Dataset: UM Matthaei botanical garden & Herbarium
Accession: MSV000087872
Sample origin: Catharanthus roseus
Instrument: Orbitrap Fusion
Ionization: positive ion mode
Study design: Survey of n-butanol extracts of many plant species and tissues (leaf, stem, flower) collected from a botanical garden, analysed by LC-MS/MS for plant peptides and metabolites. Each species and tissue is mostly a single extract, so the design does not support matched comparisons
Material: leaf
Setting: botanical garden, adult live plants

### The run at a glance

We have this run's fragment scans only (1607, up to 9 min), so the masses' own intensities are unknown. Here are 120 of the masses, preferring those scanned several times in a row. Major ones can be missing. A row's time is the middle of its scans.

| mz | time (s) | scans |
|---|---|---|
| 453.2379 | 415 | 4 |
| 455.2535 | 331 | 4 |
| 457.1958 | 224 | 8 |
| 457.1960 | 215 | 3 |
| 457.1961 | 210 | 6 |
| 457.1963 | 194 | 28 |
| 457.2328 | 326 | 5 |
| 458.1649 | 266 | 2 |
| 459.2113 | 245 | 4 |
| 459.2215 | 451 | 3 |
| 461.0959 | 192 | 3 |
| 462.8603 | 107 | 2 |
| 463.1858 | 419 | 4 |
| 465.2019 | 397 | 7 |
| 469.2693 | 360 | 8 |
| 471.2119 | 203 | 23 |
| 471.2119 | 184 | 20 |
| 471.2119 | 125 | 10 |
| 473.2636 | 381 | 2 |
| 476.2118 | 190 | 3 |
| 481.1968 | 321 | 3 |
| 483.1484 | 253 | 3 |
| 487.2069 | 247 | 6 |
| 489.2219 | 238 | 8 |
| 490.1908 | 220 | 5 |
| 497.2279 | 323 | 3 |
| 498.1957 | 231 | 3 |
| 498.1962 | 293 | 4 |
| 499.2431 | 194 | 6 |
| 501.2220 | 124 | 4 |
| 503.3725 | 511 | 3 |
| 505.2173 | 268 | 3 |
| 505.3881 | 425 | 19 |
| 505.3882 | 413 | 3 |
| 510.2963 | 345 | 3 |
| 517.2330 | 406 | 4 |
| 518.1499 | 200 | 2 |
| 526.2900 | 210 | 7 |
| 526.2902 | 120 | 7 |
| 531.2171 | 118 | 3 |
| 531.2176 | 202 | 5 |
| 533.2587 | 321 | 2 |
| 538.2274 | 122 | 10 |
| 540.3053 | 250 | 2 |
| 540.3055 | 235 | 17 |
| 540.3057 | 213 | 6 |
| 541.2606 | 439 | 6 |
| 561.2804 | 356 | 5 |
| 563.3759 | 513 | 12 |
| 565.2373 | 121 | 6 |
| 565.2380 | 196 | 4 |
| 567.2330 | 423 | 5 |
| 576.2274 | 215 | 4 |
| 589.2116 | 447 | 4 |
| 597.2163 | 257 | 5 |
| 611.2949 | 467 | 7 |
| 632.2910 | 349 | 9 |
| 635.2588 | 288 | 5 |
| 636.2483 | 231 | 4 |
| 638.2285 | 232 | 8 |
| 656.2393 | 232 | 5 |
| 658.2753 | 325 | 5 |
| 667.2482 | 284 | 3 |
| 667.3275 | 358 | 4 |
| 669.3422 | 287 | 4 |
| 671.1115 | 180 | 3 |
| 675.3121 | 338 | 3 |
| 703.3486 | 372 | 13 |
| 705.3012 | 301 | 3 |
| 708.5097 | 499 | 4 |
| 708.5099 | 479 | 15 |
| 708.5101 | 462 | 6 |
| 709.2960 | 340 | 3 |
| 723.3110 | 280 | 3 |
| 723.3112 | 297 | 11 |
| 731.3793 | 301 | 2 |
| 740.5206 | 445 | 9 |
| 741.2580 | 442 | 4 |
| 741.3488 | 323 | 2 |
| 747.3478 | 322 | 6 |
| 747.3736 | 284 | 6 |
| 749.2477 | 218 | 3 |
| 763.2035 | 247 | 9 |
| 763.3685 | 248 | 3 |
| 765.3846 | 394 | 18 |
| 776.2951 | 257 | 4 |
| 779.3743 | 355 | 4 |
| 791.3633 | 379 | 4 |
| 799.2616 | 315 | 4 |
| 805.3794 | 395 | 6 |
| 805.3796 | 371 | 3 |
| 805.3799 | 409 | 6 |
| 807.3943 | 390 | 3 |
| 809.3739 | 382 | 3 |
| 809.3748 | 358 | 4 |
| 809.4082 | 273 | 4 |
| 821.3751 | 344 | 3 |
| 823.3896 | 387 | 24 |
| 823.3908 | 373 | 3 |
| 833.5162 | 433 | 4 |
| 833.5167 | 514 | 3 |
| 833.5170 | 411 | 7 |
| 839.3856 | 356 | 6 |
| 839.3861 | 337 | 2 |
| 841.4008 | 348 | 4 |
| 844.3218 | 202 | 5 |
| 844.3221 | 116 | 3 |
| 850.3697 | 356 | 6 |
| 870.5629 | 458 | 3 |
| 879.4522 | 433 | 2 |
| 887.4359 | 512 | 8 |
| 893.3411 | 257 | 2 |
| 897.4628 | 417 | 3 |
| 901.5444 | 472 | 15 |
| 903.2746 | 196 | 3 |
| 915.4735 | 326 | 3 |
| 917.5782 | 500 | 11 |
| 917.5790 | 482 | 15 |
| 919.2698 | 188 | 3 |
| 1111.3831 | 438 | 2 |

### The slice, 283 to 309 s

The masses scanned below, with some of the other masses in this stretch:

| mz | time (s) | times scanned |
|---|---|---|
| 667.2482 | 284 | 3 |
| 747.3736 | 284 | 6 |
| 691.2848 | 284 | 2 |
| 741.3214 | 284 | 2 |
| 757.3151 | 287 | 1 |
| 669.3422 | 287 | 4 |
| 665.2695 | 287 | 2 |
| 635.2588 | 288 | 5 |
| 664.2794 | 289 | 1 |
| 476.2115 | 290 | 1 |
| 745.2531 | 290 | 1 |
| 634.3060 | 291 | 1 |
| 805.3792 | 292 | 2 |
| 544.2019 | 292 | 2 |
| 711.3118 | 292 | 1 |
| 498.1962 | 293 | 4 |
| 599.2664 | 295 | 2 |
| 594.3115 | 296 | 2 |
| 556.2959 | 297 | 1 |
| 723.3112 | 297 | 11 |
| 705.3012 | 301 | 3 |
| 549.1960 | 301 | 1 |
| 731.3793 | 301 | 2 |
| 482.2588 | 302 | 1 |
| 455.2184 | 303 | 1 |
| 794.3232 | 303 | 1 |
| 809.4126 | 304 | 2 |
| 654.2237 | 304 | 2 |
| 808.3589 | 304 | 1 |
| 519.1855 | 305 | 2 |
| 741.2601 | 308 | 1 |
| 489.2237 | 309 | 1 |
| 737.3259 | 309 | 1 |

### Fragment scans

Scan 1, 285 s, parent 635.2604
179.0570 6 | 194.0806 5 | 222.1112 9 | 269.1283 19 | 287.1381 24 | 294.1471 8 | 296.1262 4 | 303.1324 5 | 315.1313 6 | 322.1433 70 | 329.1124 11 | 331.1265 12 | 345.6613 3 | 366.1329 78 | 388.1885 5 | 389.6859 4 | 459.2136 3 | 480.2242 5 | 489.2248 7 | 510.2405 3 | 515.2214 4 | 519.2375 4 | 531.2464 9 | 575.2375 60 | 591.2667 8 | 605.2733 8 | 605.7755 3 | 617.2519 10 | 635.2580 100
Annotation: Losses from the precursor: H2O to 617.2519. Candidate ion formulas, none certain: C34H39N2O10+ 0.55. The first would be C34H38N2O10 as [M+H]+. If C34H39N2O10+: assigned product ions: 617.2519 C34H37N2O9+, 575.2375 C32H35N2O8+, 519.2375 C31H35O7+, 489.2248 C25H33N2O8+, 480.2242 C24H34NO9+, 459.2136 C24H31N2O7+, 366.1329 C21H20NO5+, 329.1124 C17H17N2O5+, 322.1433 C20H20NO3+, 287.1381 C16H19N2O3+, 269.1283 C16H17N2O2+, 194.0806 C10H12NO3+. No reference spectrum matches.

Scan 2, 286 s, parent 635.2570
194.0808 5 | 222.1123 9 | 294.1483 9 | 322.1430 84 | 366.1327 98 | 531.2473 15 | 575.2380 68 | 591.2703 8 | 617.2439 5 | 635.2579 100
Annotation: Losses from the precursor: C2H4O2 to 575.2380. Candidate ion formulas, none certain: C32H40N2NaO10+ 0.57; C34H39N2O10+ 0.14; C29H39N4O12+ 0.13. The first would be C32H40N2O10 as [M+Na]+. If C32H40N2NaO10+: assigned product ions: 591.2703 C31H40N2NaO8+, 222.1123 C12H16NO3+, 194.0808 C10H12NO3+. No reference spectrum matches.

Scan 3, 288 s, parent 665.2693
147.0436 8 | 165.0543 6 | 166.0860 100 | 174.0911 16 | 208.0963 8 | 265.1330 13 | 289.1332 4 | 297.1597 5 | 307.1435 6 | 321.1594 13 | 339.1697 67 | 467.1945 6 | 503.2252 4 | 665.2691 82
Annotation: Candidate ion formulas, none certain: C35H41N2O11+ 0.17. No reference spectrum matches.

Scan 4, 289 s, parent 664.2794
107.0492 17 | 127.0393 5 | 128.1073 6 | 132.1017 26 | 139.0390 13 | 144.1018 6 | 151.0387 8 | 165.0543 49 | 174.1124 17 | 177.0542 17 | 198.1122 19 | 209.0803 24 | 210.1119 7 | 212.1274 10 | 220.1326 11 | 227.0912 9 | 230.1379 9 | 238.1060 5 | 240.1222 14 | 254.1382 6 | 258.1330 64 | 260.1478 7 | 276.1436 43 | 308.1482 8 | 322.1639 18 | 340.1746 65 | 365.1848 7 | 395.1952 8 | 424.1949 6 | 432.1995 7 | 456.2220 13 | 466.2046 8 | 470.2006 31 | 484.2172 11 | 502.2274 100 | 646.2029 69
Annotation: Losses from the precursor: C6H10O5 to 502.2274, C6H12O6 to 484.2172, C12H20O10 to 340.1746. Fragments with one fitting formula: 128.1073 C7H14NO+, 127.0393 C6H7O3+, 107.0492 C7H7O+. No formula scored well. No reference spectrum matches.

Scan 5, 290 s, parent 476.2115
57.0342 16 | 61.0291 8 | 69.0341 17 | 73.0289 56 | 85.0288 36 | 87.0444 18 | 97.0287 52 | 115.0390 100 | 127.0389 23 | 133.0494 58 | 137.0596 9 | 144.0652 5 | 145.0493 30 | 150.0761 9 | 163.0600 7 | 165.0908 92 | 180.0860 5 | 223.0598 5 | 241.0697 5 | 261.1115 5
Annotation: Level 3: related to the [M+NH4]+ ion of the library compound, CC(C)=CCc1cc(OC2OC(COC3OCC(O)(CO)C3O)C(O)C(O)C2O)ccc1O, with -CH2 (-14.0157 Da). Formula C21H30O11, [M+NH4]+. The scaffold is a hypothesis.
Peaks:
57.0342: C3H5O+
61.0291: C2H5O2+
69.0341: C4H5O+
73.0289: C3H5O2+
85.0288: C4H5O2+
87.0444: C4H7O2+
97.0287: C5H5O2+
115.0390: C5H7O3+
127.0389: C6H7O3+
133.0494: C5H9O4+
145.0493: C6H9O4+
150.0761: C5H12NO4+
163.0600: C6H11O5+
165.0908: C10H13O2+
180.0860: C6H14NO5+
223.0598: C11H11O5+
241.0697: C11H13O6+
261.1115: C15H17O4+

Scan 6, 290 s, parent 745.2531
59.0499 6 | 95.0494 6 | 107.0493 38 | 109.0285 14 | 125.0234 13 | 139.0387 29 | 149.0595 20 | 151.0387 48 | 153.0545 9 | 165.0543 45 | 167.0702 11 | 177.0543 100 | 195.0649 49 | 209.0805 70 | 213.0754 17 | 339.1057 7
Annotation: Composition C33H45O19+; not identified further.
Peaks:
59.0499: C3H7O+
95.0494: C6H7O+
107.0493: C7H7O+
109.0285: C6H5O2+
125.0234: C6H5O3+
139.0387: C7H7O3+
149.0595: C9H9O2+
151.0387: C8H7O3+
153.0545: C8H9O3+
165.0543: C9H9O3+
167.0702: C9H11O3+
177.0543: C10H9O3+
195.0649: C10H11O4+
209.0805: C11H13O4+
213.0754: C10H13O5+

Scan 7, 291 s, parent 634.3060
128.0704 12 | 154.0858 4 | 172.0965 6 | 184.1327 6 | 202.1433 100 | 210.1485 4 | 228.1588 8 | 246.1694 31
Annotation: Candidate ion formulas, none certain: C29H48NO14+ 0.62. If C29H48NO14+: assigned ions: 246.1694 C12H24NO4+, 228.1588 C12H22NO3+, 210.1485 C12H20NO2+, 202.1433 C10H20NO3+, 184.1327 C10H18NO2+, 172.0965 C8H14NO3+, 154.0858 C8H12NO2+. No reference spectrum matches.

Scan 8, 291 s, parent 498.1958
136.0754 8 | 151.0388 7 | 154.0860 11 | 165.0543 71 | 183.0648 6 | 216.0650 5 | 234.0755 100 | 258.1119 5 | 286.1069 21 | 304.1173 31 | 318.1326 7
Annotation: Composition C21H33NNaO11+; not identified further. This ion alone may not settle the call.
Peaks:
136.0754: C8H10NO+
151.0388: C8H7O3+
154.0860: C8H12NO2+
165.0543: C9H9O3+
183.0648: C9H11O4+
216.0650: C12H10NO3+
234.0755: C12H12NO4+
258.1119: C15H16NO3+
304.1173: C14H19NNaO5+ loss of C7H14O6
318.1326: C15H21NNaO5+ loss of C6H12O6

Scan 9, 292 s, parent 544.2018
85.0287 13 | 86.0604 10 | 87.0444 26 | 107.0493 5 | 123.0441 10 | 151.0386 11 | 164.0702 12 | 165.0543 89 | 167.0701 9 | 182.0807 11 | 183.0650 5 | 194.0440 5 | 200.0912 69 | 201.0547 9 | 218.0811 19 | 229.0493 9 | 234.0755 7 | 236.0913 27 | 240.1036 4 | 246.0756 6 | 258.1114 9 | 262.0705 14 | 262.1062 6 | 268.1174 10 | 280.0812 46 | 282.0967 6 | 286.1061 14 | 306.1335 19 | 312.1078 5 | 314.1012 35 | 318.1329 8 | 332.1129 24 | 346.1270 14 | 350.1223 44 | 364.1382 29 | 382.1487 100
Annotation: Ion C24H34NO13+, likely [M+H]+ of C24H33NO13; structure open.
Peaks:
85.0287: C4H5O2+
86.0604: C4H8NO+
87.0444: C4H7O2+
107.0493: C7H7O+
123.0441: C7H7O2+
151.0386: C8H7O3+
164.0702: C9H10NO2+
165.0543: C9H9O3+
167.0701: C9H11O3+
182.0807: C9H12NO3+
183.0650: C9H11O4+
194.0440: C9H8NO4+
200.0912: C9H14NO4+
201.0547: C12H9O3+
218.0811: C12H12NO3+
229.0493: C13H9O4+
234.0755: C12H12NO4+
236.0913: C12H14NO4+
246.0756: C13H12NO4+
258.1114: C15H16NO3+
262.0705: C13H12NO5+
268.1174: C13H18NO5+
280.0812: C13H14NO6+
282.0967: C13H16NO6+
286.1061: C13H18O7+•
306.1335: C16H20NO5+
312.1078: C14H18NO7+
314.1012: C14H18O8+•
318.1329: C17H20NO5+
332.1129: C17H18NO6+
346.1270: C15H22O9+•
350.1223: C17H20NO7+ loss of C7H14O6
364.1382: C18H22NO7+ loss of C6H12O6
382.1487: C18H24NO8+ loss of C6H10O5

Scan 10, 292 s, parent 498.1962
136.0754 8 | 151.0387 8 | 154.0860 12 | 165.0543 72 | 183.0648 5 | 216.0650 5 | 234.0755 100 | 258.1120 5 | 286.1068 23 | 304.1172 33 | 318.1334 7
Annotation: Ion C23H32NO11+, likely [M+H]+ of C23H31NO11; structure open.
Peaks:
136.0754: C8H10NO+
151.0387: C8H7O3+
154.0860: C8H12NO2+
165.0543: C9H9O3+
183.0648: C9H11O4+
216.0650: C12H10NO3+
234.0755: C12H12NO4+
258.1120: C15H16NO3+
286.1068: C16H16NO4+
304.1172: C16H18NO5+ loss of C7H14O6
318.1334: C17H20NO5+ loss of C6H12O6

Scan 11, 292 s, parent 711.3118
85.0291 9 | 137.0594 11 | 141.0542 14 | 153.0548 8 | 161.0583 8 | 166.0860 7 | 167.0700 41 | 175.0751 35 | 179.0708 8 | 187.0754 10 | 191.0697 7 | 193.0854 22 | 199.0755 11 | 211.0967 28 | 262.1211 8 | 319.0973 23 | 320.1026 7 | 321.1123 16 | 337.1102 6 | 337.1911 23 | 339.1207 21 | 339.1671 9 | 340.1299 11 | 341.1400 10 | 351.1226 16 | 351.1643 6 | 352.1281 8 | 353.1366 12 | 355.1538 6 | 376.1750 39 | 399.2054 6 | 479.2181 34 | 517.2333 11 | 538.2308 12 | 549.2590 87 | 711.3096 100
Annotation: Tentative composition C37H47N2O12+. This ion alone may not settle the call.
Peaks:
85.0291: C4H5O2+
137.0594: C8H9O2+
141.0542: C7H9O3+
153.0548: C8H9O3+
166.0860: C9H12NO2+
167.0700: C9H11O3+
175.0751: C11H11O2+
179.0708: C10H11O3+
187.0754: C12H11O2+
191.0697: C11H11O3+
193.0854: C11H13O3+
199.0755: C13H11O2+
211.0967: C11H15O4+
321.1123: C20H17O4+
337.1102: C8H21N2O12+
337.1911: C21H25N2O2+
339.1207: C15H19N2O7+
339.1671: C17H25NO6+•
340.1299: C20H20O5+•
341.1400: C20H21O5+
351.1226: C21H19O5+
351.1643: C15H27O9+
355.1538: C21H23O5+
376.1750: C20H26NO6+
399.2054: C26H27N2O2+
479.2181: C27H31N2O6+
517.2333: C30H33N2O6+ loss of C7H14O6
538.2308: C26H36NO11+ loss of C11H11NO
549.2590: C31H37N2O7+ loss of C6H10O5
711.3096: precursor

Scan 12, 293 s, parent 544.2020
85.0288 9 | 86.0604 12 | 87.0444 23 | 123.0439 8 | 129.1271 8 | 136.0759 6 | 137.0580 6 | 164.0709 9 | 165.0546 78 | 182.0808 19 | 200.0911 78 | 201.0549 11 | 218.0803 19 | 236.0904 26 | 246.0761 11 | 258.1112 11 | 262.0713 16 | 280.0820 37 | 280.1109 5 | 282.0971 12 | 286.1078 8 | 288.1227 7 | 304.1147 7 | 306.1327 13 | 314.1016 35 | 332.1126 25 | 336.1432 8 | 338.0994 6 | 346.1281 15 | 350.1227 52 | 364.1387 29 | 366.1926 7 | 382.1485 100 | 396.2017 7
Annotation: Ion C24H34NO13+, likely [M+H]+ of C24H33NO13; structure open.
Peaks:
85.0288: C4H5O2+
86.0604: C4H8NO+
87.0444: C4H7O2+
123.0439: C7H7O2+
129.1271: C8H17O+
136.0759: C8H10NO+
164.0709: C9H10NO2+
165.0546: C9H9O3+
182.0808: C9H12NO3+
200.0911: C9H14NO4+
201.0549: C12H9O3+
218.0803: C12H12NO3+
246.0761: C13H12NO4+
258.1112: C12H18O6+•
262.0713: C13H12NO5+
280.0820: C13H14NO6+
280.1109: C21H14N+
282.0971: C13H16NO6+
286.1078: C16H16NO4+
288.1227: C16H18NO4+
306.1327: C16H20NO5+
332.1126: C17H18NO6+
336.1432: C17H22NO6+
346.1281: C18H20NO6+ loss of C6H14O7
350.1227: C17H20NO7+ loss of C7H14O6
364.1387: C18H22NO7+ loss of C6H12O6
366.1926: C19H28NO6+ loss of C5H6O7
382.1485: C18H24NO8+ loss of C6H10O5
396.2017: C20H30NO7+ loss of C4H4O6

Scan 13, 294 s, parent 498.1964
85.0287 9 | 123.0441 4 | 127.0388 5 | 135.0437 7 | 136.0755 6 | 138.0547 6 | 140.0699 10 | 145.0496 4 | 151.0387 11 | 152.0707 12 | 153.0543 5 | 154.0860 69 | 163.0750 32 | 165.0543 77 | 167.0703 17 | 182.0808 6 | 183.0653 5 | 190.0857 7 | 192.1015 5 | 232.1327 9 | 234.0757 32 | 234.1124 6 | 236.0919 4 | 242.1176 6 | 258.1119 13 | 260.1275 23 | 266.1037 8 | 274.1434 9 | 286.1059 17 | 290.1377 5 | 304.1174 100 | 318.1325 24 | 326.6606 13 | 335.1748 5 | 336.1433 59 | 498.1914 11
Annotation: Ion C23H32NO11+, likely [M+H]+ of C23H31NO11; structure open.
Peaks:
85.0287: C4H5O2+
123.0441: C7H7O2+
127.0388: C6H7O3+
135.0437: C8H7O2+
136.0755: C8H10NO+
138.0547: C7H8NO2+
140.0699: C7H10NO2+
145.0496: C6H9O4+
151.0387: C8H7O3+
152.0707: C8H10NO2+
153.0543: C8H9O3+
154.0860: C8H12NO2+
163.0750: C10H11O2+
165.0543: C9H9O3+
167.0703: C9H11O3+
182.0808: C9H12NO3+
183.0653: C9H11O4+
190.0857: C11H12NO2+
192.1015: C11H14NO2+
232.1327: C14H18NO2+
234.0757: C12H12NO4+
234.1124: C13H16NO3+
236.0919: C12H14NO4+
242.1176: C15H16NO2+
258.1119: C15H16NO3+
260.1275: C15H18NO3+
266.1037: C13H16NO5+
274.1434: C16H20NO3+
286.1059: C13H18O7+•
290.1377: C16H20NO4+
304.1174: C16H18NO5+ loss of C7H14O6
318.1325: C17H20NO5+ loss of C6H12O6
336.1433: C17H22NO6+ loss of C6H10O5

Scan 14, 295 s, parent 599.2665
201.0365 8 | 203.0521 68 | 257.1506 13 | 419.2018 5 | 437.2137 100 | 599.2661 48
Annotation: Ion C27H44NaO13+, likely [M+Na]+ of C27H44O13; structure open. Class: Prenol lipids.
Peaks:
201.0365: C6H10NaO6+
203.0521: C6H12NaO6+
257.1506: C15H22NaO2+
437.2137: C21H34NaO8+ loss of C6H10O5
599.2661: precursor

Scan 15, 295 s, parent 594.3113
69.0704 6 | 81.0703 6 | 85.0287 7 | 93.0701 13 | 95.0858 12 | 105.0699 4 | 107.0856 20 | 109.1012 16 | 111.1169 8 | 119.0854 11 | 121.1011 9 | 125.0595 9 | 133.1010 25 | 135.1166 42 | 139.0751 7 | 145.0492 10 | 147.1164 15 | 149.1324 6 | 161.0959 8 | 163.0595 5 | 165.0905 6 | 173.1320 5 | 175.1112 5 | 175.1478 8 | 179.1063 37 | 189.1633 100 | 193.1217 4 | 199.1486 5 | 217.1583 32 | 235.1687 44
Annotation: Appears at about the same time as scan 14, and together they fit one molecule, C27H44O13, as [M+Na]+ there and [M+NH4]+ here. The ion is then C27H48NO13+.
Peaks:
69.0704: C5H9+
81.0703: C6H9+
85.0287: C4H5O2+
93.0701: C7H9+
95.0858: C7H11+
105.0699: C8H9+
107.0856: C8H11+
109.1012: C8H13+
111.1169: C8H15+
119.0854: C9H11+
121.1011: C9H13+
125.0595: C7H9O2+
133.1010: C10H13+
135.1166: C10H15+
139.0751: C8H11O2+
145.0492: C6H9O4+
147.1164: C11H15+
149.1324: C11H17+
161.0959: C11H13O+
163.0595: C6H11O5+
165.0905: C10H13O2+
173.1320: C13H17+
175.1112: C12H15O+
175.1478: C13H19+
179.1063: C11H15O2+
189.1633: C14H21+
193.1217: C12H17O2+
199.1486: C15H19+
217.1583: C15H21O+
235.1687: C15H23O2+

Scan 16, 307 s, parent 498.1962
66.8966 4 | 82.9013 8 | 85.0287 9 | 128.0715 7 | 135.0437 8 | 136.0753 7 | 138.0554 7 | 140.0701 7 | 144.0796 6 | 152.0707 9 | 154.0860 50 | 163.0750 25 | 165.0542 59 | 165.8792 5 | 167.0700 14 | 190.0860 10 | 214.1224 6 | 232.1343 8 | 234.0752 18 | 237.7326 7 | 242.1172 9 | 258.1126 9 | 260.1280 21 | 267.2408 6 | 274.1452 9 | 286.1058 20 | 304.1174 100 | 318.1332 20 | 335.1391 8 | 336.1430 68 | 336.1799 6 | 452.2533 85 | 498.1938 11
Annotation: Ion C23H32NO11+, likely [M+H]+ of C23H31NO11; structure open.
Peaks:
85.0287: C4H5O2+
128.0715: C6H10NO2+
135.0437: C8H7O2+
136.0753: C8H10NO+
138.0554: C7H8NO2+
140.0701: C7H10NO2+
152.0707: C8H10NO2+
154.0860: C8H12NO2+
163.0750: C10H11O2+
165.0542: C9H9O3+
167.0700: C9H11O3+
190.0860: C11H12NO2+
214.1224: C14H16NO+
232.1343: C14H18NO2+
234.0752: C12H12NO4+
242.1172: C15H16NO2+
258.1126: C15H16NO3+
260.1280: C15H18NO3+
274.1452: C16H20NO3+
286.1058: C13H18O7+•
304.1174: C16H18NO5+ loss of C7H14O6
318.1332: C17H20NO5+ loss of C6H12O6
336.1430: C17H22NO6+ loss of C6H10O5
336.1799: C18H26NO5+ loss of C5H6O6
498.1938: precursor

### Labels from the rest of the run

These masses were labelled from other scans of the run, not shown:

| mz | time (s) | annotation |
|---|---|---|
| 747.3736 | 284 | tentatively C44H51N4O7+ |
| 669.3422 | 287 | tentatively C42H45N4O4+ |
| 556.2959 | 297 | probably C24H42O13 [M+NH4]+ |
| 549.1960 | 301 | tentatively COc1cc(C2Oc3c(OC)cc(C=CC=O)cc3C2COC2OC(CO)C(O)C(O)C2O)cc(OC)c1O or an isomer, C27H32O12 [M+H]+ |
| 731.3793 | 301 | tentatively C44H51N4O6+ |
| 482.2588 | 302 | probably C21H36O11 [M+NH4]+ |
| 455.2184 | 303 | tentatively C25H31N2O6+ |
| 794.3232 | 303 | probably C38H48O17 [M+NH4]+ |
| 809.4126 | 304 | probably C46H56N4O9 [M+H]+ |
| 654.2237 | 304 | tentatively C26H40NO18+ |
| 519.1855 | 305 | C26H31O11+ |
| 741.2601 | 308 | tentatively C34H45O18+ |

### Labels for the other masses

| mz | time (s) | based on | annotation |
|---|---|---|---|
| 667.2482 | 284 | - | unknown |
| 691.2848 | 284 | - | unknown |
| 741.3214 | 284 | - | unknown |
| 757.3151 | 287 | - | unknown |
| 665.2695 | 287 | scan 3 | unknown |
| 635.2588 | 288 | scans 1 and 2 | unknown |
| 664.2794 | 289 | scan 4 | unknown |
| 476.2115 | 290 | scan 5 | probably C21H30O11 [M+NH4]+ |
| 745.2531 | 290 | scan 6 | C33H45O19+ |
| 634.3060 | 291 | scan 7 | unknown |
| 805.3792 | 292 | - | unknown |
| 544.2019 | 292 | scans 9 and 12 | probably C24H33NO13 [M+H]+ |
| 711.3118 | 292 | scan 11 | tentatively C37H47N2O12+ |
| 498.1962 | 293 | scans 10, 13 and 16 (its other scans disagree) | probably C23H31NO11 [M+H]+ |
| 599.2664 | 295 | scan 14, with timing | probably [M+Na]+ of the molecule that gives 594.3115 (C27H44O13) |
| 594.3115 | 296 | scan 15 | probably C27H44O13 [M+NH4]+ |
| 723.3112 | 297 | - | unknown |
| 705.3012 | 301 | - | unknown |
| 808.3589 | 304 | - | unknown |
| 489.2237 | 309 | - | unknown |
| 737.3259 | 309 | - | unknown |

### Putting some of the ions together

- At 296 s, 2 masses probably come from one molecule, C27H44O13: 594.3115 [M+NH4]+ and 599.2664 [M+Na]+.